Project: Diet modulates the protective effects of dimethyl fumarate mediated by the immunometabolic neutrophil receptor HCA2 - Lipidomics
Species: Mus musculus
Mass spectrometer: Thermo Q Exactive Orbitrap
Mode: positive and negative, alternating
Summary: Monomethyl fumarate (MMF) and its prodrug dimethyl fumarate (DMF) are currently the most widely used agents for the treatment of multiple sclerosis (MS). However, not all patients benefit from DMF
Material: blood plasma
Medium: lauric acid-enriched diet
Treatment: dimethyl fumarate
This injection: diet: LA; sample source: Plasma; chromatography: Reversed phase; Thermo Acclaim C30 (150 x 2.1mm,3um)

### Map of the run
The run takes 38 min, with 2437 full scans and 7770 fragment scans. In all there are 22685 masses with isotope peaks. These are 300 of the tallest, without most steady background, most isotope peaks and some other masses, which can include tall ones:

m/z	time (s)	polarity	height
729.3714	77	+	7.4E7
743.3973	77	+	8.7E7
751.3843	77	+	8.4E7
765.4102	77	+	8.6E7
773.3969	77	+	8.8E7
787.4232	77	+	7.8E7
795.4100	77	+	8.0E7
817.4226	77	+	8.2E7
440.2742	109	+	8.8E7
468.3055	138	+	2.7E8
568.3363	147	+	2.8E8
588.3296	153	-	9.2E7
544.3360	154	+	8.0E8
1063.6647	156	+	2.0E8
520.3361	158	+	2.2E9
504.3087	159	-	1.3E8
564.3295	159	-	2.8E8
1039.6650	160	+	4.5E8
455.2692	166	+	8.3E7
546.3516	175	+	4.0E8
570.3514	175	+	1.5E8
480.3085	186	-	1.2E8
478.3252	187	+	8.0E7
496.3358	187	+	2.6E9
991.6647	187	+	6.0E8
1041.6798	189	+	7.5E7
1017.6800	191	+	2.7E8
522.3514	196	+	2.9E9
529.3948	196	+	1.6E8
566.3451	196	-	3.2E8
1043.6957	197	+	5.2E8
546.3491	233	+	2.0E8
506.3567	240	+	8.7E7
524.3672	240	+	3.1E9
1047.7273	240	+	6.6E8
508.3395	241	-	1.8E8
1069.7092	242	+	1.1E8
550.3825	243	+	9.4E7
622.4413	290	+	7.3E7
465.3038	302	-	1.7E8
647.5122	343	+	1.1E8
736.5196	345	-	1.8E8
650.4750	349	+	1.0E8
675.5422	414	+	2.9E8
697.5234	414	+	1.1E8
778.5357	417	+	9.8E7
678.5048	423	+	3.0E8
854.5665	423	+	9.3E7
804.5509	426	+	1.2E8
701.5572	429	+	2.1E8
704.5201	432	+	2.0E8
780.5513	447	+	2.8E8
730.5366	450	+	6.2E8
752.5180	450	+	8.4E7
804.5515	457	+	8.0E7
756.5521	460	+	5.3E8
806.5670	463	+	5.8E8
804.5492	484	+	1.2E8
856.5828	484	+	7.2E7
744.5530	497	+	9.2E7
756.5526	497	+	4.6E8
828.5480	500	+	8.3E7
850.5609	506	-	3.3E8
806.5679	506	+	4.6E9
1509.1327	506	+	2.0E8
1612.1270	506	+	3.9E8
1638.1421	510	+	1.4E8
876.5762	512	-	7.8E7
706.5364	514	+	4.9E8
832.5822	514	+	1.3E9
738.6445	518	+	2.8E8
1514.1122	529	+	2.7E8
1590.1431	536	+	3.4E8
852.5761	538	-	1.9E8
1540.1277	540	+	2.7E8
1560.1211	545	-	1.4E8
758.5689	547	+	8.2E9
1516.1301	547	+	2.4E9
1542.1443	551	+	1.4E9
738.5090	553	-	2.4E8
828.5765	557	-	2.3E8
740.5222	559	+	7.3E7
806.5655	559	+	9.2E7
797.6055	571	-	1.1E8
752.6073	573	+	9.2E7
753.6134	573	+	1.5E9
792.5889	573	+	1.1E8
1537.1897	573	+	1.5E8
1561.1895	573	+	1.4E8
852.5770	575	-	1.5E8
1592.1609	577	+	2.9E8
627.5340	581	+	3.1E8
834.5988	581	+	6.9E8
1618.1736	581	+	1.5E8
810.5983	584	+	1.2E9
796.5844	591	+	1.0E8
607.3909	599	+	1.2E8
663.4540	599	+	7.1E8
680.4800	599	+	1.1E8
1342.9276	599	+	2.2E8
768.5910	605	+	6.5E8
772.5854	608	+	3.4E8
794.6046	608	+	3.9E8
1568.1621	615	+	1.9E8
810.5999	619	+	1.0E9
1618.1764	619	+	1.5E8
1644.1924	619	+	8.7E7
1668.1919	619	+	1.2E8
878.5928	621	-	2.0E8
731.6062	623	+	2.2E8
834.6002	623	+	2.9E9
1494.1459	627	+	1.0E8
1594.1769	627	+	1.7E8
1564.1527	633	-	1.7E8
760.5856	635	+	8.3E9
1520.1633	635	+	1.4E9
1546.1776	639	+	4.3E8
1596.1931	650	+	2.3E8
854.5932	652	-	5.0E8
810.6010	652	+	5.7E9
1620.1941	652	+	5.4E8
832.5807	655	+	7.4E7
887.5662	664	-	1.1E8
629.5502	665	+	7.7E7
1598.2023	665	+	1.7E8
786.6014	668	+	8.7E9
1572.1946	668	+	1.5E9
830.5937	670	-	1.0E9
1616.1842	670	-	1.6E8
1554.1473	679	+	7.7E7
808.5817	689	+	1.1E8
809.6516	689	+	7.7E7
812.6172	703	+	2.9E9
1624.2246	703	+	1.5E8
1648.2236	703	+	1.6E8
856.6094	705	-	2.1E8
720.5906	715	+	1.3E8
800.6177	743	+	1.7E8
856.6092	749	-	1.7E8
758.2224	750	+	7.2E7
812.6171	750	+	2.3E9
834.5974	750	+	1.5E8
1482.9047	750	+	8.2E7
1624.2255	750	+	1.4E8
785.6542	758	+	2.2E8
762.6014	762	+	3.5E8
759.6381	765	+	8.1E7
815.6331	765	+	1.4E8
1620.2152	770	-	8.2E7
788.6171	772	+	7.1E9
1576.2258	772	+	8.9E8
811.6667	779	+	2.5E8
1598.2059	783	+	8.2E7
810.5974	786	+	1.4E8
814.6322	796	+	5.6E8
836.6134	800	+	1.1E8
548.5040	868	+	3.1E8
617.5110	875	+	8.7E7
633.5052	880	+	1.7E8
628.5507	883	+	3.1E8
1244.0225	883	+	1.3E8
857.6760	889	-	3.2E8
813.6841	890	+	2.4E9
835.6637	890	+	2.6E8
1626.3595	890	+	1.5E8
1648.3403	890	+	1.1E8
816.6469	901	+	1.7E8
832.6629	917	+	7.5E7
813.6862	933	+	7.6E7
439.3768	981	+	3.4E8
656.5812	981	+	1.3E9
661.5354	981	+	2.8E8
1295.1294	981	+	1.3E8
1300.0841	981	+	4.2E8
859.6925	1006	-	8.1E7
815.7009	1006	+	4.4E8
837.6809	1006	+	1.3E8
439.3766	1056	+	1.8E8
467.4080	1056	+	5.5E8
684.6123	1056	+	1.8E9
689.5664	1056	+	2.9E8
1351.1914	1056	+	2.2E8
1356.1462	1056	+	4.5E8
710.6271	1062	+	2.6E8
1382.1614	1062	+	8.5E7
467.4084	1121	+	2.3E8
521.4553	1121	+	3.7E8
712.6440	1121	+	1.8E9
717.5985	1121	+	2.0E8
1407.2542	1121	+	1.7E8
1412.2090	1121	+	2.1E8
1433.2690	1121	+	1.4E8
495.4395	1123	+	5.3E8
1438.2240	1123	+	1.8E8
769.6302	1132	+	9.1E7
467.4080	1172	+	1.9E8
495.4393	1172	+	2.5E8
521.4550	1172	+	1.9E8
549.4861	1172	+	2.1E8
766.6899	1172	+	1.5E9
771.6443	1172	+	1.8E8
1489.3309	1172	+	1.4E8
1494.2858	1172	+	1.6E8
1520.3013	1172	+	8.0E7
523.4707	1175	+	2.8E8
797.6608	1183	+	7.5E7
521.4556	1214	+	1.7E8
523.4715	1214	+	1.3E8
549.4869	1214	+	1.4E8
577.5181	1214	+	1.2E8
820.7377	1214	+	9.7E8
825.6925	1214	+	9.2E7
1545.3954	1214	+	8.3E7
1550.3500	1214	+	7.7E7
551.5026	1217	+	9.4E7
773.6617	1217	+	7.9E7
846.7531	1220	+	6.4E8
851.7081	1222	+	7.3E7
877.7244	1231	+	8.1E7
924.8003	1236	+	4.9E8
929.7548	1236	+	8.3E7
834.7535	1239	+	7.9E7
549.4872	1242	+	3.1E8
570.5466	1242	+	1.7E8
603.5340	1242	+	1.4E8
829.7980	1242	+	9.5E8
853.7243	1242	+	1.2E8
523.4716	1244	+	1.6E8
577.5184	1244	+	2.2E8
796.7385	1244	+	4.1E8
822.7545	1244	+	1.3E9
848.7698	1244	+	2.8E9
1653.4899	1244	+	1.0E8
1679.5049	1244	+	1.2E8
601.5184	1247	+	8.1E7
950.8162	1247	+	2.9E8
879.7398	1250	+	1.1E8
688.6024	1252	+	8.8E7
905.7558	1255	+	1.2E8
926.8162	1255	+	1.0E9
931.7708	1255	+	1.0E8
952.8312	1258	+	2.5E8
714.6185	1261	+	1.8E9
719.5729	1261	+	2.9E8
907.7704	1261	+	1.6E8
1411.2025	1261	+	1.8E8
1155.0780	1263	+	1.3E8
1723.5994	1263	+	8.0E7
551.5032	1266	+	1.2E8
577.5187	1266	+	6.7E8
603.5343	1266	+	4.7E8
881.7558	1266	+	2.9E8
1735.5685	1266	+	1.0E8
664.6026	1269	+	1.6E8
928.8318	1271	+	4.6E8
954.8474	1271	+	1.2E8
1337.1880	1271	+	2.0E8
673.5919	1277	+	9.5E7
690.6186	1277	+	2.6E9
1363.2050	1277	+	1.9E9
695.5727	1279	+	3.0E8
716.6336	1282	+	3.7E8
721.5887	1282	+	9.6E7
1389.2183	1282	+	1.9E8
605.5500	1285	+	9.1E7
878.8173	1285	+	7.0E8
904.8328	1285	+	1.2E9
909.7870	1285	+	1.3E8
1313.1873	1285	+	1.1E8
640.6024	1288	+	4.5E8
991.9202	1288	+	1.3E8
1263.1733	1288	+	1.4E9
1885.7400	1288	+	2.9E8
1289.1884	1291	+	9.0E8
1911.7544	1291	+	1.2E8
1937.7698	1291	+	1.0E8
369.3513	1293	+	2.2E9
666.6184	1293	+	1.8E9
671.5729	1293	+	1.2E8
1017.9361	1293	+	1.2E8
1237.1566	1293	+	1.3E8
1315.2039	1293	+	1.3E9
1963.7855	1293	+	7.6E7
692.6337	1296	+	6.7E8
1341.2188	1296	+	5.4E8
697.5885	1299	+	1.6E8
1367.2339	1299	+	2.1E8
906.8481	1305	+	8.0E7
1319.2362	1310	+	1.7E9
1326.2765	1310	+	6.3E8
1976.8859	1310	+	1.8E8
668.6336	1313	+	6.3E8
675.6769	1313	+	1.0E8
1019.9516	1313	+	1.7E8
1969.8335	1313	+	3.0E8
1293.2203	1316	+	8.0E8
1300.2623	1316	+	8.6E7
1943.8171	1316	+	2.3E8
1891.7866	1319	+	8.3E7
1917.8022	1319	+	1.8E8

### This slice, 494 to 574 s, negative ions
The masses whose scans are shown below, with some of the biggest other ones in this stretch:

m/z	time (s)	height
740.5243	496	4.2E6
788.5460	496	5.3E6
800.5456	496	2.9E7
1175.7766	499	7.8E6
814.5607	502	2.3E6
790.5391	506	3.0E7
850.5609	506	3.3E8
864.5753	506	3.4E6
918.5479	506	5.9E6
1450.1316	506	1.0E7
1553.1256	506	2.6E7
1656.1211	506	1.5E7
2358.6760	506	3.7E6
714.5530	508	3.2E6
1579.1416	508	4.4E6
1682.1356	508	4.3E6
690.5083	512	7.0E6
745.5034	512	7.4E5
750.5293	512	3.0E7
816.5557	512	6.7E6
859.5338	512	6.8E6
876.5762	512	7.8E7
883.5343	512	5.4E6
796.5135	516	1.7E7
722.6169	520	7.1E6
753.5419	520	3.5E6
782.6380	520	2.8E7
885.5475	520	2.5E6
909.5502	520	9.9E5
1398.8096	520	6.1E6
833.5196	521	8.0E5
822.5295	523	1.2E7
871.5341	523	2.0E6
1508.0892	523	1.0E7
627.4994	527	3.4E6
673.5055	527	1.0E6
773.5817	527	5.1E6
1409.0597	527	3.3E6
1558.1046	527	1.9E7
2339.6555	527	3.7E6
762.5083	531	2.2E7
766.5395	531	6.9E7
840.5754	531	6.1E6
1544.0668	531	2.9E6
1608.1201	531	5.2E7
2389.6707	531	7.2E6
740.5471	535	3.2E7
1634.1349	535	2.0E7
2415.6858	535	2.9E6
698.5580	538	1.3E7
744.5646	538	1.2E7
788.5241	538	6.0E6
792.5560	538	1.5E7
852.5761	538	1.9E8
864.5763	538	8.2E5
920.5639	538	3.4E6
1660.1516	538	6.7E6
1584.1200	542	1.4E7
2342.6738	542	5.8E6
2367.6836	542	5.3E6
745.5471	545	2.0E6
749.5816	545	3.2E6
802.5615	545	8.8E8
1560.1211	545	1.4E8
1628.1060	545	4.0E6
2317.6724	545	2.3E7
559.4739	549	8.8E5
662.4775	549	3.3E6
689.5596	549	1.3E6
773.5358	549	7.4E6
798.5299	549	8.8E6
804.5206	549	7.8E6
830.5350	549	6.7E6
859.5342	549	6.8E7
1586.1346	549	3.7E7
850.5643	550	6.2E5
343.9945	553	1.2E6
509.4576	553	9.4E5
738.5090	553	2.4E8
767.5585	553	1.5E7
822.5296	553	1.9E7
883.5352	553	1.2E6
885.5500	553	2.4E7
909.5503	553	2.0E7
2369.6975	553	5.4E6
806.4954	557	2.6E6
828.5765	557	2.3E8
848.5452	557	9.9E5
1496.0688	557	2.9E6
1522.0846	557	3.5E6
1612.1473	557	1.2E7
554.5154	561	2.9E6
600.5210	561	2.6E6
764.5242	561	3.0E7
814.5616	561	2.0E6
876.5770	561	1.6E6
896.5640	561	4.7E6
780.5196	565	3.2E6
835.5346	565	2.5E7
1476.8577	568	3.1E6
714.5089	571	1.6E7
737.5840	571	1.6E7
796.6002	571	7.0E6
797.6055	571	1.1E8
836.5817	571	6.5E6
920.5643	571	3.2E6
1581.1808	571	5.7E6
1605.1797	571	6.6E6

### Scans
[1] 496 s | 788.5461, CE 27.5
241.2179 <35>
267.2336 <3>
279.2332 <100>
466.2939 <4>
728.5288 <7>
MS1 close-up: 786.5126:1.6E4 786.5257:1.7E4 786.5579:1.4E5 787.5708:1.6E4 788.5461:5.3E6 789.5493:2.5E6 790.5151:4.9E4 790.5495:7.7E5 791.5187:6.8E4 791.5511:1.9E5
The fragments point to phosphatidylcholine: PC 15:0_18:2, C41H78NO8P, [M+HCOO]-. Double-bond positions are not determined.
Peaks:
- 241.2179 = C15H29O2-
- 279.2332 = C18H31O2-
- 466.2939 = C22H45NO7P-
- 728.5288 = C40H75NO8P- (C2H4O2 lost)

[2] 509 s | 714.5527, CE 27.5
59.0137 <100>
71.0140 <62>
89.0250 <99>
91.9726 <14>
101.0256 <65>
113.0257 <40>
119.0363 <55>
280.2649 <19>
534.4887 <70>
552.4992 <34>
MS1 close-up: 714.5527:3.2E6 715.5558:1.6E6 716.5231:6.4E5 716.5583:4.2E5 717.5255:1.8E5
Likely formula C40H77NO9 ([M-H]-, ion C40H76NO9-). (p = 0.99). Likely class: Sphingolipids.
Peaks:
- 59.0137 = C2H3O2-
- 71.0140 = C3H3O2-
- 89.0250 = C3H5O3-
- 101.0256 = C4H5O3-
- 113.0257 = C5H5O3-
- 119.0363 = C4H7O4-
- 280.2649 = C18H34NO-
- 534.4887 = C34H64NO3-
- 552.4992 = C34H66NO4-

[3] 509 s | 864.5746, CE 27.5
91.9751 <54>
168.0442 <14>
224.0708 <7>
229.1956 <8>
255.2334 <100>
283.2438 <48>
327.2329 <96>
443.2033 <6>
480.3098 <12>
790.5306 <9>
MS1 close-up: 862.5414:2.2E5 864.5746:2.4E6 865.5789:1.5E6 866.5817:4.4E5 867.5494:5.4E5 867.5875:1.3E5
Likely formula C47H82NO8P ([M+HCOO]-, ion C48H83NO10P-). (p = 0.93). Likely class: Glycerophospholipids.
Peaks:
- 168.0442 = C4H11NO4P-
- 229.1956 = C17H25-
- 255.2334 = C16H31O2-
- 283.2438 = C21H31-

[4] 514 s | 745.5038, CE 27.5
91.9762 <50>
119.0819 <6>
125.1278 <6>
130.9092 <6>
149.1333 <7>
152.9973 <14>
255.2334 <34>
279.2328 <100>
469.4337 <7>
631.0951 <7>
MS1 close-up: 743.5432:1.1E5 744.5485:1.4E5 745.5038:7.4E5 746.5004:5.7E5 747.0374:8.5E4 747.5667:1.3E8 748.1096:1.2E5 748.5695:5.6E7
[M-H]- of PG 16:0_18:2, C40H75O10P (rule-based lipid annotation). Chain lengths come from the fragments; sn-positions and double-bond positions are open.
Peaks:
- 149.1333 = C11H17-
- 152.9973 = C3H6O5P-
- 255.2334 = C16H31O2-
- 279.2328 = C18H31O2-

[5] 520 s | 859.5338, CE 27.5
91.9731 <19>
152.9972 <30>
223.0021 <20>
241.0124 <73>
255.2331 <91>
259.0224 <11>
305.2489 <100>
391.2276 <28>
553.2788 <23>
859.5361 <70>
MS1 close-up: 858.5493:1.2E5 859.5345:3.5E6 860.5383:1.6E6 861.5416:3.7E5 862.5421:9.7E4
Fragments are those of a phosphatidylinositol. Mass fits PI 16:0_20:3, C45H81O13P, as [M-H]-. Double-bond positions are not determined.
Peaks:
- 152.9972 = C3H6O5P-
- 223.0021 = C6H8O7P-
- 241.0124 = C6H10O8P-
- 255.2331 = C16H31O2-
- 305.2489 = C20H33O2-
- 553.2788 = C25H46O11P-
- 859.5361 = C45H80O13P- precursor

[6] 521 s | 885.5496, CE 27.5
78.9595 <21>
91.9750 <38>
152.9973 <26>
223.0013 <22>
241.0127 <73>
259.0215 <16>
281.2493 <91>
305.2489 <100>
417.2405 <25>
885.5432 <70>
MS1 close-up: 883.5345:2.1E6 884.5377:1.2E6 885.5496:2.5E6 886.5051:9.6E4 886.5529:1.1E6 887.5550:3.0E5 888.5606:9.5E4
Fragments are those of a phosphatidylinositol. Mass fits PI 18:1_20:3, C47H83O13P, as [M-H]-. Double-bond positions are not determined.
Peaks:
- 78.9595 = O3P-
- 152.9973 = C3H6O5P-
- 223.0013 = C6H8O7P-
- 281.2493 = C18H33O2-
- 305.2489 = C20H33O2-
- 885.5432 = C47H82O13P- precursor

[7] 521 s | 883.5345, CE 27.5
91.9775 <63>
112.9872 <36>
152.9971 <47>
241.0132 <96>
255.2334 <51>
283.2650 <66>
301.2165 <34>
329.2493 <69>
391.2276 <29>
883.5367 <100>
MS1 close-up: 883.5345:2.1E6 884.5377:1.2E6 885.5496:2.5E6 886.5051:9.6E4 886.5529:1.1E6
Level 3: PI 38:5 | C47H81O13P | [M-H]-. Only the total of carbons and double bonds is known.
Peaks:
- 112.9872 = C4HO4-
- 152.9971 = C3H6O5P-
- 255.2334 = C16H31O2-
- 283.2650 = C18H35O2-
- 301.2165 = C20H29O2-
- 329.2493 = C22H33O2-
- 883.5367 = C47H80O13P- precursor

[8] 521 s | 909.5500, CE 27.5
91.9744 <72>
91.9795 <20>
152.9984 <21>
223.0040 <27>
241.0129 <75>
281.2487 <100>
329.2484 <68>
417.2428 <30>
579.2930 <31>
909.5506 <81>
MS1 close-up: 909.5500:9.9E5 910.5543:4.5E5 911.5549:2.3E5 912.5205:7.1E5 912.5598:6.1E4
The fragments point to phosphatidylinositol: PI 18:1_22:5, C49H83O13P, [M-H]-.
Peaks:
- 281.2487 = C18H33O2-
- 329.2484 = C22H33O2-
- 579.2930 = C27H48O11P-
- 909.5506 = C49H82O13P- precursor

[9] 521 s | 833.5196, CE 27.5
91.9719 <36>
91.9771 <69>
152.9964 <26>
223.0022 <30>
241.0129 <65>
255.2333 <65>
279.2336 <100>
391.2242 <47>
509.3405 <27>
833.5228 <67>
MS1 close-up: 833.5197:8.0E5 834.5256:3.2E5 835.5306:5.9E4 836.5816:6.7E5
Level 3: PI 16:0_18:2 | C43H79O13P | [M-H]-. Chain lengths come from the fragments; sn-positions and double-bond positions are open.
Peaks:
- 152.9964 = C3H6O5P-
- 255.2333 = C16H31O2-
- 279.2336 = C18H31O2-
- 509.3405 = C29H50O5P-
- 833.5228 = C43H78O13P- precursor

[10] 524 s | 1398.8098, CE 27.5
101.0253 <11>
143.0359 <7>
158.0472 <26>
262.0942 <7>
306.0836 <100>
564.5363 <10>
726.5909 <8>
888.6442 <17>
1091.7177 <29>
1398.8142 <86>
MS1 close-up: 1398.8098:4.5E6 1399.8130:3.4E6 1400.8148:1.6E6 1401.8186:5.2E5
Ion formula C67H120N3O27-; adduct and structure open. (p = 0.95). Likely class: Sphingolipids.
Peaks:
- 101.0253 = C4H5O3-
- 143.0359 = C6H7O4-
- 158.0472 = C6H8NO4-
- 262.0942 = C10H16NO7-
- 306.0836 = C11H16NO9-
- 1398.8142 = C67H120N3O27- precursor

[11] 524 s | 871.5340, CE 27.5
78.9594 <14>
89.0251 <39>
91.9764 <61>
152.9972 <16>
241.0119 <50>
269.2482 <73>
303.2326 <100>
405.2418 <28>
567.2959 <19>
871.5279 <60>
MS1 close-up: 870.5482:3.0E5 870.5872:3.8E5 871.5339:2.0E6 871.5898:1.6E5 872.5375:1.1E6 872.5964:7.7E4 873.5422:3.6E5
phosphatidylinositol; PI 17:0_20:4; C46H81O13P; [M-H]-. Chain lengths come from the fragments; sn-positions and double-bond positions are open.
Peaks:
- 78.9594 = O3P-
- 89.0251 = C3H5O3-
- 152.9972 = C3H6O5P-
- 241.0119 = C6H10O8P-
- 269.2482 = C17H33O2-
- 303.2326 = C20H31O2-
- 567.2959 = C26H48O11P-
- 871.5279 = C46H80O13P- precursor

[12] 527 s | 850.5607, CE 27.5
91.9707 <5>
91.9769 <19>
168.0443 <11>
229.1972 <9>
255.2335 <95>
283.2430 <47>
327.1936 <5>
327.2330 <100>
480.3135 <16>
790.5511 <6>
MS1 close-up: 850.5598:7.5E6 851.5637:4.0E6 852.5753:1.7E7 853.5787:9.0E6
The fragments point to phosphatidylcholine: PC 16:0_22:6, C46H80NO8P, [M+HCOO]-. Chain lengths come from the fragments; sn-positions and double-bond positions are open.
Peaks:
- 168.0443 = C4H11NO4P-
- 229.1972 = C17H25-
- 255.2335 = C16H31O2-
- 283.2430 = C21H31-
- 327.1936 = C14H32O6P-

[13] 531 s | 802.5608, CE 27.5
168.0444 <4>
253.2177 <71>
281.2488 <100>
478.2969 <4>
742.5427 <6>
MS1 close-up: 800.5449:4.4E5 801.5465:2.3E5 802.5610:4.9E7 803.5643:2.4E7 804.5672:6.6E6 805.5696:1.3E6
Lipid: PC 16:1_18:1 (C42H80NO8P, [M+HCOO]-). Double-bond positions are not determined.
Peaks:
- 253.2177 = C16H29O2-
- 281.2488 = C18H33O2-
- 742.5427 = C41H77NO8P- (C2H4O2 lost)

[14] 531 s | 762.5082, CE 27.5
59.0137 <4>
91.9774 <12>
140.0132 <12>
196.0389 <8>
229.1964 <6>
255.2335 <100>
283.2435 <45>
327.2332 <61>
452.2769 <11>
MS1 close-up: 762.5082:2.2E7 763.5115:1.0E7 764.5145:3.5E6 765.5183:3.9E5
phosphatidylethanolamine; PE 16:0_22:6; C43H74NO8P; [M-H]-. Double-bond positions are not determined.
Peaks:
- 196.0389 = C5H11NO5P-
- 229.1964 = C17H25-
- 255.2335 = C16H31O2-
- 283.2435 = C21H31-
- 452.2769 = C21H43NO7P-

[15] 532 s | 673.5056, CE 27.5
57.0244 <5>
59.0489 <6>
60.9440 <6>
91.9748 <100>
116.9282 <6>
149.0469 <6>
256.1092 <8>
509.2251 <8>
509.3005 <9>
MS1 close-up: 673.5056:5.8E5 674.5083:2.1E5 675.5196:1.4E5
Fragments with one fitting formula: 59.0489 C3H7O-. Candidate ion formulas, none certain: C41H69O7-, score 0.30. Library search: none.

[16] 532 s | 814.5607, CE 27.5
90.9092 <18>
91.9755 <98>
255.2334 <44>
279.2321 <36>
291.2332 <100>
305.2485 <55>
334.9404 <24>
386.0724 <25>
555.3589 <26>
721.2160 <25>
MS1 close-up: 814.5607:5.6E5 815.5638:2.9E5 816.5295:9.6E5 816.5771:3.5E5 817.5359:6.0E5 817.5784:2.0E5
Likely formula C43H80NO8P ([M+HCOO]-, ion C44H81NO10P-). (p = 0.90). Likely class: Glycerophospholipids.
Peaks:
- 255.2334 = C16H31O2-
- 279.2321 = C18H31O2-
- 291.2332 = C19H31O2-
- 305.2485 = C20H33O2-

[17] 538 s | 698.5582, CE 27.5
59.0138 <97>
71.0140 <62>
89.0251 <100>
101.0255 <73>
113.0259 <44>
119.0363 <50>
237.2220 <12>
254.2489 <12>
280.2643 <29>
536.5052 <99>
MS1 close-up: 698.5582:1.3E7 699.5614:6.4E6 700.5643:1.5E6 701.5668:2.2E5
[M-H]- of HexCer 34:1;O2, C40H77NO8. (p = 0.92).
Peaks:
- 59.0138 = C2H3O2-
- 71.0140 = C3H3O2-
- 89.0251 = C3H5O3-
- 101.0255 = C4H5O3-
- 113.0259 = C5H5O3-
- 119.0363 = C4H7O4-
- 237.2220 = C16H29O-
- 254.2489 = C16H32NO-
- 280.2643 = C18H34NO-
- 536.5052 = C34H66NO3-

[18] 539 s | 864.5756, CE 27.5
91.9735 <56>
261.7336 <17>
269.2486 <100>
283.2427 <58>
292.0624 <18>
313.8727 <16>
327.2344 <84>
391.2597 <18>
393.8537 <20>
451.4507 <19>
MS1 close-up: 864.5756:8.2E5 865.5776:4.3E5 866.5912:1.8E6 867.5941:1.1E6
Ion formula C48H83NO10P-; adduct and structure open. (p = 0.99). Likely class: Glycerophospholipids.
Peaks:
- 269.2486 = C17H33O2-
- 283.2427 = C21H31-
- 451.4507 = C30H59O2-

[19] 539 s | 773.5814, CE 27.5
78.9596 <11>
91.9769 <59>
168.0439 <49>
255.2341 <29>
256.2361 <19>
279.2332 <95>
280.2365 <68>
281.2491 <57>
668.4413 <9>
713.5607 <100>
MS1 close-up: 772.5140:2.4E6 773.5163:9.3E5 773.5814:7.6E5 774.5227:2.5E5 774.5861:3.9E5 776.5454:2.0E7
[M+HCOO]- of SM 36:2;O2, C41H81N2O6P. (p = 0.96).
Peaks:
- 78.9596 = O3P-
- 168.0439 = C4H11NO4P-
- 255.2341 = C16H31O2-
- 279.2332 = C18H31O2-
- 281.2491 = C18H33O2-
- 713.5607 = C40H78N2O6P- (C2H4O2 lost)

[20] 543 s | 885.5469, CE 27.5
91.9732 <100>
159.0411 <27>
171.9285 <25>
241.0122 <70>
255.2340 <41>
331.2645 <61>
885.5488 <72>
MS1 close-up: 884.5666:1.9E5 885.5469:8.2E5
The fragments point to phosphatidylinositol: PI 16:0_22:4, C47H83O13P, [M-H]-. Chain lengths come from the fragments; sn-positions and double-bond positions are open.
Peaks:
- 241.0122 = C6H10O8P-
- 255.2340 = C16H31O2-
- 331.2645 = C22H35O2-
- 885.5488 = C47H82O13P- precursor

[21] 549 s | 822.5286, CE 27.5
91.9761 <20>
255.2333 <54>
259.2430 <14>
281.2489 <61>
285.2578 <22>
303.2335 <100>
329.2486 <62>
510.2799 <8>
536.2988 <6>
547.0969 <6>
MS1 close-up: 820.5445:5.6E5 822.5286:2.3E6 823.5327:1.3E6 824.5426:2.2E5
Likely formula C45H78NO10P ([M-H]-, ion C45H77NO10P-). (p = 0.87).
Peaks:
- 255.2333 = C16H31O2-
- 259.2430 = C19H31-
- 281.2489 = C18H33O2-
- 285.2578 = C21H33-
- 303.2335 = C20H31O2-
- 329.2486 = C22H33O2-
- 536.2988 = C25H47NO9P-

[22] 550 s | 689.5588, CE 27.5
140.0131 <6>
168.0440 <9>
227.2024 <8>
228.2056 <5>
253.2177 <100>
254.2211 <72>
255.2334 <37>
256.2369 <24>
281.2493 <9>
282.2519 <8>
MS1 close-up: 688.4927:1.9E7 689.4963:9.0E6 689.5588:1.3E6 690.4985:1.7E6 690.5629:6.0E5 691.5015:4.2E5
Ion formula C38H78N2O6P-; adduct and structure open. This ion alone may not settle the call. (p = 0.97).
Peaks:
- 168.0440 = C4H11NO4P-
- 227.2024 = C14H27O2-
- 253.2177 = C16H29O2-
- 255.2334 = C16H31O2-
- 281.2493 = C18H33O2-

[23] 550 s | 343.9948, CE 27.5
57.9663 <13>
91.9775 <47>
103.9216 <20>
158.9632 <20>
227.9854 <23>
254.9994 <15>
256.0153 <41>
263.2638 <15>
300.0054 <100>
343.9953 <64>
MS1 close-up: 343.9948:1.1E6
Ion formula probably C14H6ClF3NO4-. This scan alone may not settle the call. (p = 0.85).
Peaks:
- 256.0153 = C12H6ClF3N- (C2O4 lost)
- 300.0054 = C13H6ClF3NO2- (CO2 lost)
- 343.9953 = C14H6ClF3NO4- precursor
Possible structures for C14H7ClF3NO4 [M-H]- (probability):
- C=C(C#CC1(C(F)(F)F)OC(=O)Nc2ccc(Cl)cc21)C(=O)O (in silico): 9%
- O=C(O)C=CC#CC1(C(F)(F)F)OC(=O)Nc2ccc(Cl)cc21 (in silico): 6%
- not listed: 85%

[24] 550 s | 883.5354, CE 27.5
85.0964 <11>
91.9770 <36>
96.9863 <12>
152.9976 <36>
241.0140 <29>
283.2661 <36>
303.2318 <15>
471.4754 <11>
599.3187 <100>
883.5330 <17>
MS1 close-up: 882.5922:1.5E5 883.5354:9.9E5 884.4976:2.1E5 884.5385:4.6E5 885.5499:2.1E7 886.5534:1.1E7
Likely formula C47H81O13P ([M-H]-, ion C47H80O13P-). (p = 0.88). Likely class: Glycerophospholipids.
Peaks:
- 152.9976 = C3H6O5P-
- 283.2661 = C18H35O2-
- 303.2318 = C20H31O2-
- 599.3187 = C27H52O12P-
- 883.5330 = C47H80O13P- precursor

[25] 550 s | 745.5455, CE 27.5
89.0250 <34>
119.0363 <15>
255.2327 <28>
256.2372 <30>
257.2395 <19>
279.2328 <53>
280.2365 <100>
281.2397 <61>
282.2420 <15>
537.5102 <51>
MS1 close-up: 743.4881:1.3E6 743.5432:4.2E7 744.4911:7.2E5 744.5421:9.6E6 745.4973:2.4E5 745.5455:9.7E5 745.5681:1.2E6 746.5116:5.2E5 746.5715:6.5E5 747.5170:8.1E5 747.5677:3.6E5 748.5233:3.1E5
Fragments with one fitting formula: 89.0250 C3H5O3-. Formula: undetermined. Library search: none. The spectrum may be mixed.

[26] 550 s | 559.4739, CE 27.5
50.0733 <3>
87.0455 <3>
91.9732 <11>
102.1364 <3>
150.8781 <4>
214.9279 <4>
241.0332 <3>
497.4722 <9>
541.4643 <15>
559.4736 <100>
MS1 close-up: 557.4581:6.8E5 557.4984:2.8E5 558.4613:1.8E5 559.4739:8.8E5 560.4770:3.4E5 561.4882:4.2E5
Ion formula C36H63O4-; adduct and structure open. This scan alone may not settle the call.

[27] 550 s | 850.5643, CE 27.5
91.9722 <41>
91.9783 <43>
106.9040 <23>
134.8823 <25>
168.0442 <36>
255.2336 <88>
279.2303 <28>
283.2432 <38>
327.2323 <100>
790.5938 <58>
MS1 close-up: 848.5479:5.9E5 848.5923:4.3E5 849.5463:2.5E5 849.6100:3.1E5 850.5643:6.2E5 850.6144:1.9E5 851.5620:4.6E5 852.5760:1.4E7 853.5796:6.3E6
Ion formula probably C47H81NO10P-. (p = 0.81). Likely class: Glycerophospholipids.
Peaks:
- 168.0442 = C4H11NO4P-
- 255.2336 = C16H31O2-
- 283.2432 = C21H31-

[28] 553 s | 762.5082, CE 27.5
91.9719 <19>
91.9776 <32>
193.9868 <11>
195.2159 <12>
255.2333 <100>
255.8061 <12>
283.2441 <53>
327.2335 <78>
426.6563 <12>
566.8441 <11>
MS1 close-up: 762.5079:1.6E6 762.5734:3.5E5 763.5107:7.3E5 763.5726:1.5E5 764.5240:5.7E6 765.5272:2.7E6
Likely the lipid PE 38:6 (C43H74NO8P, [M-H]-). This scan alone may not settle the call. (p = 0.75).
Peaks:
- 193.9868 = C4H5NO6P-
- 255.2333 = C16H31O2-
- 283.2441 = C21H31-

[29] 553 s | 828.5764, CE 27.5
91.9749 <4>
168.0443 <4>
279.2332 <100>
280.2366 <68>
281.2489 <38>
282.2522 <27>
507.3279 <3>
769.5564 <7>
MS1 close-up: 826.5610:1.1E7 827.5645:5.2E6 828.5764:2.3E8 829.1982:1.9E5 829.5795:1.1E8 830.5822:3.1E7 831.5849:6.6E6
Likely formula C44H82NO8P ([M+HCOO]-, ion C45H83NO10P-). (p = 0.97). Likely class: Glycerophospholipids.
Peaks:
- 279.2332 = C18H31O2-
- 281.2489 = C18H33O2-

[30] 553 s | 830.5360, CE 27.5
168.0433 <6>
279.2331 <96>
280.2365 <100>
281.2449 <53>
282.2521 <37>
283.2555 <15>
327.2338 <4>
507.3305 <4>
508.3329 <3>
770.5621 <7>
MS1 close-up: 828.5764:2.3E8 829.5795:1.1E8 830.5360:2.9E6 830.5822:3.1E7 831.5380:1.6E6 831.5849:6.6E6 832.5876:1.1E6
Ion formula probably C47H77NO9P-. This ion alone may not settle the call. Some main peaks are unassigned, so the spectrum may be mixed. The spectrum may be mixed.

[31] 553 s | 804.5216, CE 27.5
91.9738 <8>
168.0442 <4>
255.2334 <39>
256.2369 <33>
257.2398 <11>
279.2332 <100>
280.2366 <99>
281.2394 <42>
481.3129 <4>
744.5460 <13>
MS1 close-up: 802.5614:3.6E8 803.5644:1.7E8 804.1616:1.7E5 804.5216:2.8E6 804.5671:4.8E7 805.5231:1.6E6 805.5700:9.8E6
Ion formula probably C45H75NO9P-. This ion alone may not settle the call. (p = 0.75) The spectrum may be mixed.
Peaks:
- 255.2334 = C16H31O2-
- 279.2332 = C18H31O2-
- 481.3129 = C27H46O5P-

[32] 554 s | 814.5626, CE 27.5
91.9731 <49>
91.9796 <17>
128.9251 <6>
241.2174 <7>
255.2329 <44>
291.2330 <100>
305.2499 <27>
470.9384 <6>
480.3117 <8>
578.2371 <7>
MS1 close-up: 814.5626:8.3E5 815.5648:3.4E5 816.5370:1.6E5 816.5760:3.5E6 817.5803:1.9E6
Ion formula C44H81NO10P-; adduct and structure open. (p = 0.95). Likely class: Glycerophospholipids.
Peaks:
- 241.2174 = C15H29O2-
- 255.2329 = C16H31O2-
- 291.2330 = C19H31O2-
- 305.2499 = C20H33O2-
- 480.3117 = C23H47NO7P-

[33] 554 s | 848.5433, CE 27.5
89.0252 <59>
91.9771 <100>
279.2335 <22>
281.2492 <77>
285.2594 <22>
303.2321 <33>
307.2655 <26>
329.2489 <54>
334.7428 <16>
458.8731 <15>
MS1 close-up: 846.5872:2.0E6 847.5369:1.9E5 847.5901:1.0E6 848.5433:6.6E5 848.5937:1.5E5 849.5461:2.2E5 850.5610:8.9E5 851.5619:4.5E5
Ion formula probably C47H79NO10P-. (p = 0.65).
Peaks:
- 89.0252 = C3H5O3-
- 279.2335 = C18H31O2-
- 281.2492 = C18H33O2-
- 285.2594 = C21H33-
- 303.2321 = C20H31O2-
- 307.2655 = C20H35O2-
- 329.2489 = C22H33O2-

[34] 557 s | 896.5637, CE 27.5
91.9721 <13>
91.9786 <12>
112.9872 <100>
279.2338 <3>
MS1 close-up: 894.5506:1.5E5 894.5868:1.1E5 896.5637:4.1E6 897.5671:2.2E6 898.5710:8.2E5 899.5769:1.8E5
Elutes with scan 29, and together they fit one molecule, C44H82NO8P, as [M+HCOO]- there and [M+HCOO+HCOONa]- here. From this scan alone: Ion formula probably C48H83NO12P-. This ion alone may not settle the call. (p = 0.68).
Peaks:
- 112.9872 = C4HO4-

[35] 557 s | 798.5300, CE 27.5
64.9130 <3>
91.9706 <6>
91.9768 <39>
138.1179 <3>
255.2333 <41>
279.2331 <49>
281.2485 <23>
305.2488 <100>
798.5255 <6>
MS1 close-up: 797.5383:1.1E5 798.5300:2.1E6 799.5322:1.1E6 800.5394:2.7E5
Ion formula probably C43H77NO10P-. (p = 0.57).
Peaks:
- 255.2333 = C16H31O2-
- 279.2331 = C18H31O2-
- 281.2485 = C18H33O2-
- 305.2488 = C20H33O2-
- 798.5255 = C43H77NO10P- precursor
Possible structures for C42H76NO8P [M+HCOO]- (probability):
- CCCCCC=CCC=CCC=CCCCCCCC(=O)OC(COC(=O)CCCCCCCC=CCCCCCC)COP(=O)(O)OCCNC: 10%
- CCCCCC=CCC=CCC=CCCCCCCC(=O)OCC(COP(=O)(O)OCCNC)OC(=O)CCCCCCCC=CCCCCCC: 6%
- not listed: 84%

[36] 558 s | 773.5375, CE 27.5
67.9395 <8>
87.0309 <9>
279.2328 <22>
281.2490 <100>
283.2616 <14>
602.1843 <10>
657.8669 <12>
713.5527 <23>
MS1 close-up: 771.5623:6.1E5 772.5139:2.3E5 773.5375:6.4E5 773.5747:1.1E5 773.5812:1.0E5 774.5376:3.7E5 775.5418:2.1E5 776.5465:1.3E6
Likely formula C42H79O10P ([M-H]-, ion C42H78O10P-). (p = 0.95).
Peaks:
- 279.2328 = C18H31O2-
- 281.2490 = C18H33O2-

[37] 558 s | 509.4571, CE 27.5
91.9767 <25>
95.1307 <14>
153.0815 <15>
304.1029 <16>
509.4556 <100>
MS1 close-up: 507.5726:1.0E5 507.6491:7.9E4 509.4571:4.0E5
Ion formula probably C32H61O4-. This scan alone may not settle the call.

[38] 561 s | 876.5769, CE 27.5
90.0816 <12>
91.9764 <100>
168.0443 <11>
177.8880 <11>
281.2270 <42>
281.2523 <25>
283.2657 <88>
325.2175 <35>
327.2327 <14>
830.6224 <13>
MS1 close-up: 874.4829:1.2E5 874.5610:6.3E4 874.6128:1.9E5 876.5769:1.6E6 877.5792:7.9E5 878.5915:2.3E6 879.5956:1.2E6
Ion formula probably C49H83NO10P-. This spectrum alone may not be enough to confirm it. (p = 0.76).
Peaks:
- 168.0443 = C4H11NO4P-
- 281.2523 = C18H33O2-
- 283.2657 = C18H35O2-

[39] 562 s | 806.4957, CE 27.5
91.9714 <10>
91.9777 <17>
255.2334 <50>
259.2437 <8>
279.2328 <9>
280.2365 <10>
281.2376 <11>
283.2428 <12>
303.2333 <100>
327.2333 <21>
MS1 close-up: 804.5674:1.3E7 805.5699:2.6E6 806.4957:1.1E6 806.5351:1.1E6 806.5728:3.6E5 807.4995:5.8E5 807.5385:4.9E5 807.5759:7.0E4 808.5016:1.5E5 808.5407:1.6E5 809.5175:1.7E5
Ion formula probably C42H74NNaO10P-. The spectrum may be mixed.
Peaks:
- 255.2334 = C16H31O2-

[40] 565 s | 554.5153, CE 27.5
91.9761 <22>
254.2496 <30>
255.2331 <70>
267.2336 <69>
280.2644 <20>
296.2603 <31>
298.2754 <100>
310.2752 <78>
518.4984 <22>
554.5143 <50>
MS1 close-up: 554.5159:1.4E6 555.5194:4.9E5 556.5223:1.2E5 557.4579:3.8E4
Ion formula C34H68NO4-; adduct and structure open. (p = 0.99). Likely class: Sphingolipids.
Peaks:
- 254.2496 = C16H32NO-
- 255.2331 = C16H31O2-
- 267.2336 = C17H31O2-
- 280.2644 = C18H34NO-
- 296.2603 = C18H34NO2-
- 298.2754 = C18H36NO2-
- 310.2752 = C19H36NO2-
- 518.4984 = C34H64NO2- (2 H2O lost)
- 554.5143 = C34H68NO4- precursor

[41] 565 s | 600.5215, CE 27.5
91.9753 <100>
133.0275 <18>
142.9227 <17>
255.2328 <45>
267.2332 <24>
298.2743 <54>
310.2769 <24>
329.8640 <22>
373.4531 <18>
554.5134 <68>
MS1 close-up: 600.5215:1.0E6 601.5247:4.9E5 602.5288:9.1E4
Ion formula C35H70NO6-; adduct and structure open. (p = 0.95). Likely class: Sphingolipids.
Peaks:
- 255.2328 = C16H31O2-
- 267.2332 = C17H31O2-
- 298.2743 = C18H36NO2-
- 310.2769 = C19H36NO2-
- 554.5134 = C34H68NO4- (CH2O2 lost)

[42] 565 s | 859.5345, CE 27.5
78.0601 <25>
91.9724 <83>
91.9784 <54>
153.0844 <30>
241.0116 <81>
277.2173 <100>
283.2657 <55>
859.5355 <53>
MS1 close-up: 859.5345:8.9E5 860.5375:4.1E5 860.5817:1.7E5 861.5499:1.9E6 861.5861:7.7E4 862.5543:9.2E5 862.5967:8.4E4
Lipid: PI 18:0_18:3 (C45H81O13P, [M-H]-).
Peaks:
- 241.0116 = C6H10O8P-
- 277.2173 = C18H29O2-
- 283.2657 = C18H35O2-
- 859.5355 = C45H80O13P- precursor

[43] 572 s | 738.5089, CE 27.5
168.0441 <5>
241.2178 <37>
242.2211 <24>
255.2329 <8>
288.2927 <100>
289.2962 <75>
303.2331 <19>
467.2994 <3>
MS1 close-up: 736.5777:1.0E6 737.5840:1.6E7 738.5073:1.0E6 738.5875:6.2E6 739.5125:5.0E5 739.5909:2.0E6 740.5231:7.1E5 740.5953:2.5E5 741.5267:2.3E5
Likely formula C41H74NO8P ([M-H]-, ion C41H73NO8P-). (p = 0.95). Likely class: Glycerophospholipids.
Peaks:
- 168.0441 = C4H11NO4P-
- 241.2178 = C15H29O2-
- 255.2329 = C16H31O2-
- 288.2927 = C17H38NO2-
- 303.2331 = C20H31O2-

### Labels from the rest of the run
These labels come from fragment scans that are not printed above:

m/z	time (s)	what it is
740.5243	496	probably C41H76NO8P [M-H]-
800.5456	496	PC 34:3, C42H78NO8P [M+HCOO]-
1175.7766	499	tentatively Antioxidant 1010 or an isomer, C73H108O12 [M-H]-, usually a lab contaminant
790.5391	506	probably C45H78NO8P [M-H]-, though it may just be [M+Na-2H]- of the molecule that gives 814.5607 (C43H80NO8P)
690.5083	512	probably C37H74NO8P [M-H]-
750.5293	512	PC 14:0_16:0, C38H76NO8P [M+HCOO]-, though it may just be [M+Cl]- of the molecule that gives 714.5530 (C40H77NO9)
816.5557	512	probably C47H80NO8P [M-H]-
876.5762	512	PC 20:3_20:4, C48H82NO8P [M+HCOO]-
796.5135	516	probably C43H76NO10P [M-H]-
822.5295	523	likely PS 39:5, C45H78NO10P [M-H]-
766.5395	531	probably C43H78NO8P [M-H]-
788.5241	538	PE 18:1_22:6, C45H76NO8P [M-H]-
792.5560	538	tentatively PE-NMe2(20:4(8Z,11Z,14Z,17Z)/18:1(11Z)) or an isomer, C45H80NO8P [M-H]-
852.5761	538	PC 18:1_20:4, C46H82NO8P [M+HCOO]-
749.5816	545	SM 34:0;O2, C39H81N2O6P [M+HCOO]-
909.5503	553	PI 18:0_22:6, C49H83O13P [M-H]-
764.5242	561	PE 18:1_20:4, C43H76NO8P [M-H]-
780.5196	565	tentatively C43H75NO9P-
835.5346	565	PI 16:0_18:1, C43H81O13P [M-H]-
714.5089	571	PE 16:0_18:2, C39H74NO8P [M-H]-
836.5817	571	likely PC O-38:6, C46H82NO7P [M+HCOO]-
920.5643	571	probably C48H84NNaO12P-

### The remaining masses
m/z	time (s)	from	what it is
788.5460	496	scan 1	PC 15:0_18:2, C41H78NO8P [M+HCOO]-
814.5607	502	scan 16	probably C43H80NO8P [M+HCOO]-
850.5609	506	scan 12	PC 16:0_22:6, C46H80NO8P [M+HCOO]-
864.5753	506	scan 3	probably C47H82NO8P [M+HCOO]-
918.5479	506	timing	probably [M+HCOO+HCOONa]- of the molecule that gives 850.5609 (PC 16:0_22:6)
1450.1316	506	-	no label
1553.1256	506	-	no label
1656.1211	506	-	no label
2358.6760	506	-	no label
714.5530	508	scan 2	probably C40H77NO9 [M-H]-
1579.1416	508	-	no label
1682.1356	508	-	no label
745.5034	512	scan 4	PG 16:0_18:2 or its isomer BMP, C40H75O10P [M-H]-
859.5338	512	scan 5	PI 16:0_20:3, C45H81O13P [M-H]-
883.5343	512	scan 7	PI 38:5, C47H81O13P [M-H]-
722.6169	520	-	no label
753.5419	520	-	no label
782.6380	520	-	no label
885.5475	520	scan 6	PI 18:1_20:3, C47H83O13P [M-H]-
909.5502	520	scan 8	PI 18:1_22:5, C49H83O13P [M-H]-
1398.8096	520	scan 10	C67H120N3O27-
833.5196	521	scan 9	PI 16:0_18:2, C43H79O13P [M-H]-
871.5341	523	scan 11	PI 17:0_20:4, C46H81O13P [M-H]-
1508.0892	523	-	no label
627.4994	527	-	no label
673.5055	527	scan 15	no label
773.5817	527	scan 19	SM 36:2;O2, C41H81N2O6P [M+HCOO]-
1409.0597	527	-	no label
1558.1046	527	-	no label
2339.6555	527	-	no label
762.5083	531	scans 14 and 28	PE 16:0_22:6, C43H74NO8P [M-H]-
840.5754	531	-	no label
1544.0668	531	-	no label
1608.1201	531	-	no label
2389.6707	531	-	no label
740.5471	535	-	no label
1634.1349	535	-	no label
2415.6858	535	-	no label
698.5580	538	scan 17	HexCer 34:1;O2, C40H77NO8 [M-H]-
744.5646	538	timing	probably [M+HCOO]- of the molecule that gives 698.5580 (HexCer 34:1;O2)
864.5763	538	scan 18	C48H83NO10P-
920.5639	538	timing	probably [M+HCOO+HCOONa]- of the molecule that gives 852.5761 (PC 18:1_20:4)
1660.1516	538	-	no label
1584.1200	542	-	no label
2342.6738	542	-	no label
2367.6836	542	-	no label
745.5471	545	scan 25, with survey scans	probably an isotope peak of 742.5396
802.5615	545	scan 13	PC 16:1_18:1, C42H80NO8P [M+HCOO]-
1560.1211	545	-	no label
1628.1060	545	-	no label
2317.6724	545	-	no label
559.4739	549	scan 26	probably C36H63O4-
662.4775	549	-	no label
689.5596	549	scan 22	probably C38H78N2O6P-
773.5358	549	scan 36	probably C42H79O10P [M-H]-
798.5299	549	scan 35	tentatively C43H77NO10P-
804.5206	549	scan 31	tentatively C45H75NO9P- (the spectrum may be mixed)
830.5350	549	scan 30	tentatively C47H77NO9P- (the spectrum may be mixed)
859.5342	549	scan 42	PI 18:0_18:3, C45H81O13P [M-H]-
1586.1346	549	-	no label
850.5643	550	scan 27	tentatively C47H81NO10P-
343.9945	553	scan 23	tentatively C14H6ClF3NO4-
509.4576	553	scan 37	tentatively C32H61O4-
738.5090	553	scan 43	probably C41H74NO8P [M-H]-
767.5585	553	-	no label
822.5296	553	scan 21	probably C45H78NO10P [M-H]-
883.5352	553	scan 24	probably C47H81O13P [M-H]-
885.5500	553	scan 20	PI 16:0_22:4, C47H83O13P [M-H]-
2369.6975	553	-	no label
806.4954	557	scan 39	tentatively C42H74NNaO10P- (the spectrum may be mixed)
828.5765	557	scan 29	probably C44H82NO8P [M+HCOO]-
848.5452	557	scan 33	tentatively C47H79NO10P-
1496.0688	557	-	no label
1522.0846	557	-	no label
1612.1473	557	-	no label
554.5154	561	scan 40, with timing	C34H68NO4-, probably an in-source fragment of the molecule that gives 600.5210 (C35H70NO6-)
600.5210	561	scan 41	C35H70NO6-
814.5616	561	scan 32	C44H81NO10P-
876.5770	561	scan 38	tentatively C49H83NO10P-
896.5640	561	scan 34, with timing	tentatively C48H83NO12P-, though it may just be [M+HCOO+HCOONa]- of the molecule that gives 828.5765 (C44H82NO8P)
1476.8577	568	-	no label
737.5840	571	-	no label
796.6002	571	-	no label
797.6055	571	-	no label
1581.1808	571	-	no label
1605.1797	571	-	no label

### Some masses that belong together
- At 506 s, 2 masses probably come from one molecule, PC 16:0_22:6 (C46H80NO8P): 850.5609 [M+HCOO]- and 918.5479 [M+HCOO+HCOONa]-.
- At 538 s, 2 masses probably come from one molecule, HexCer 34:1;O2 (C40H77NO8): 698.5580 [M-H]- and 744.5646 [M+HCOO]-.
- At 538 s, 2 masses probably come from one molecule, PC 18:1_20:4 (C46H82NO8P): 852.5761 [M+HCOO]- and 920.5639 [M+HCOO+HCOONa]-.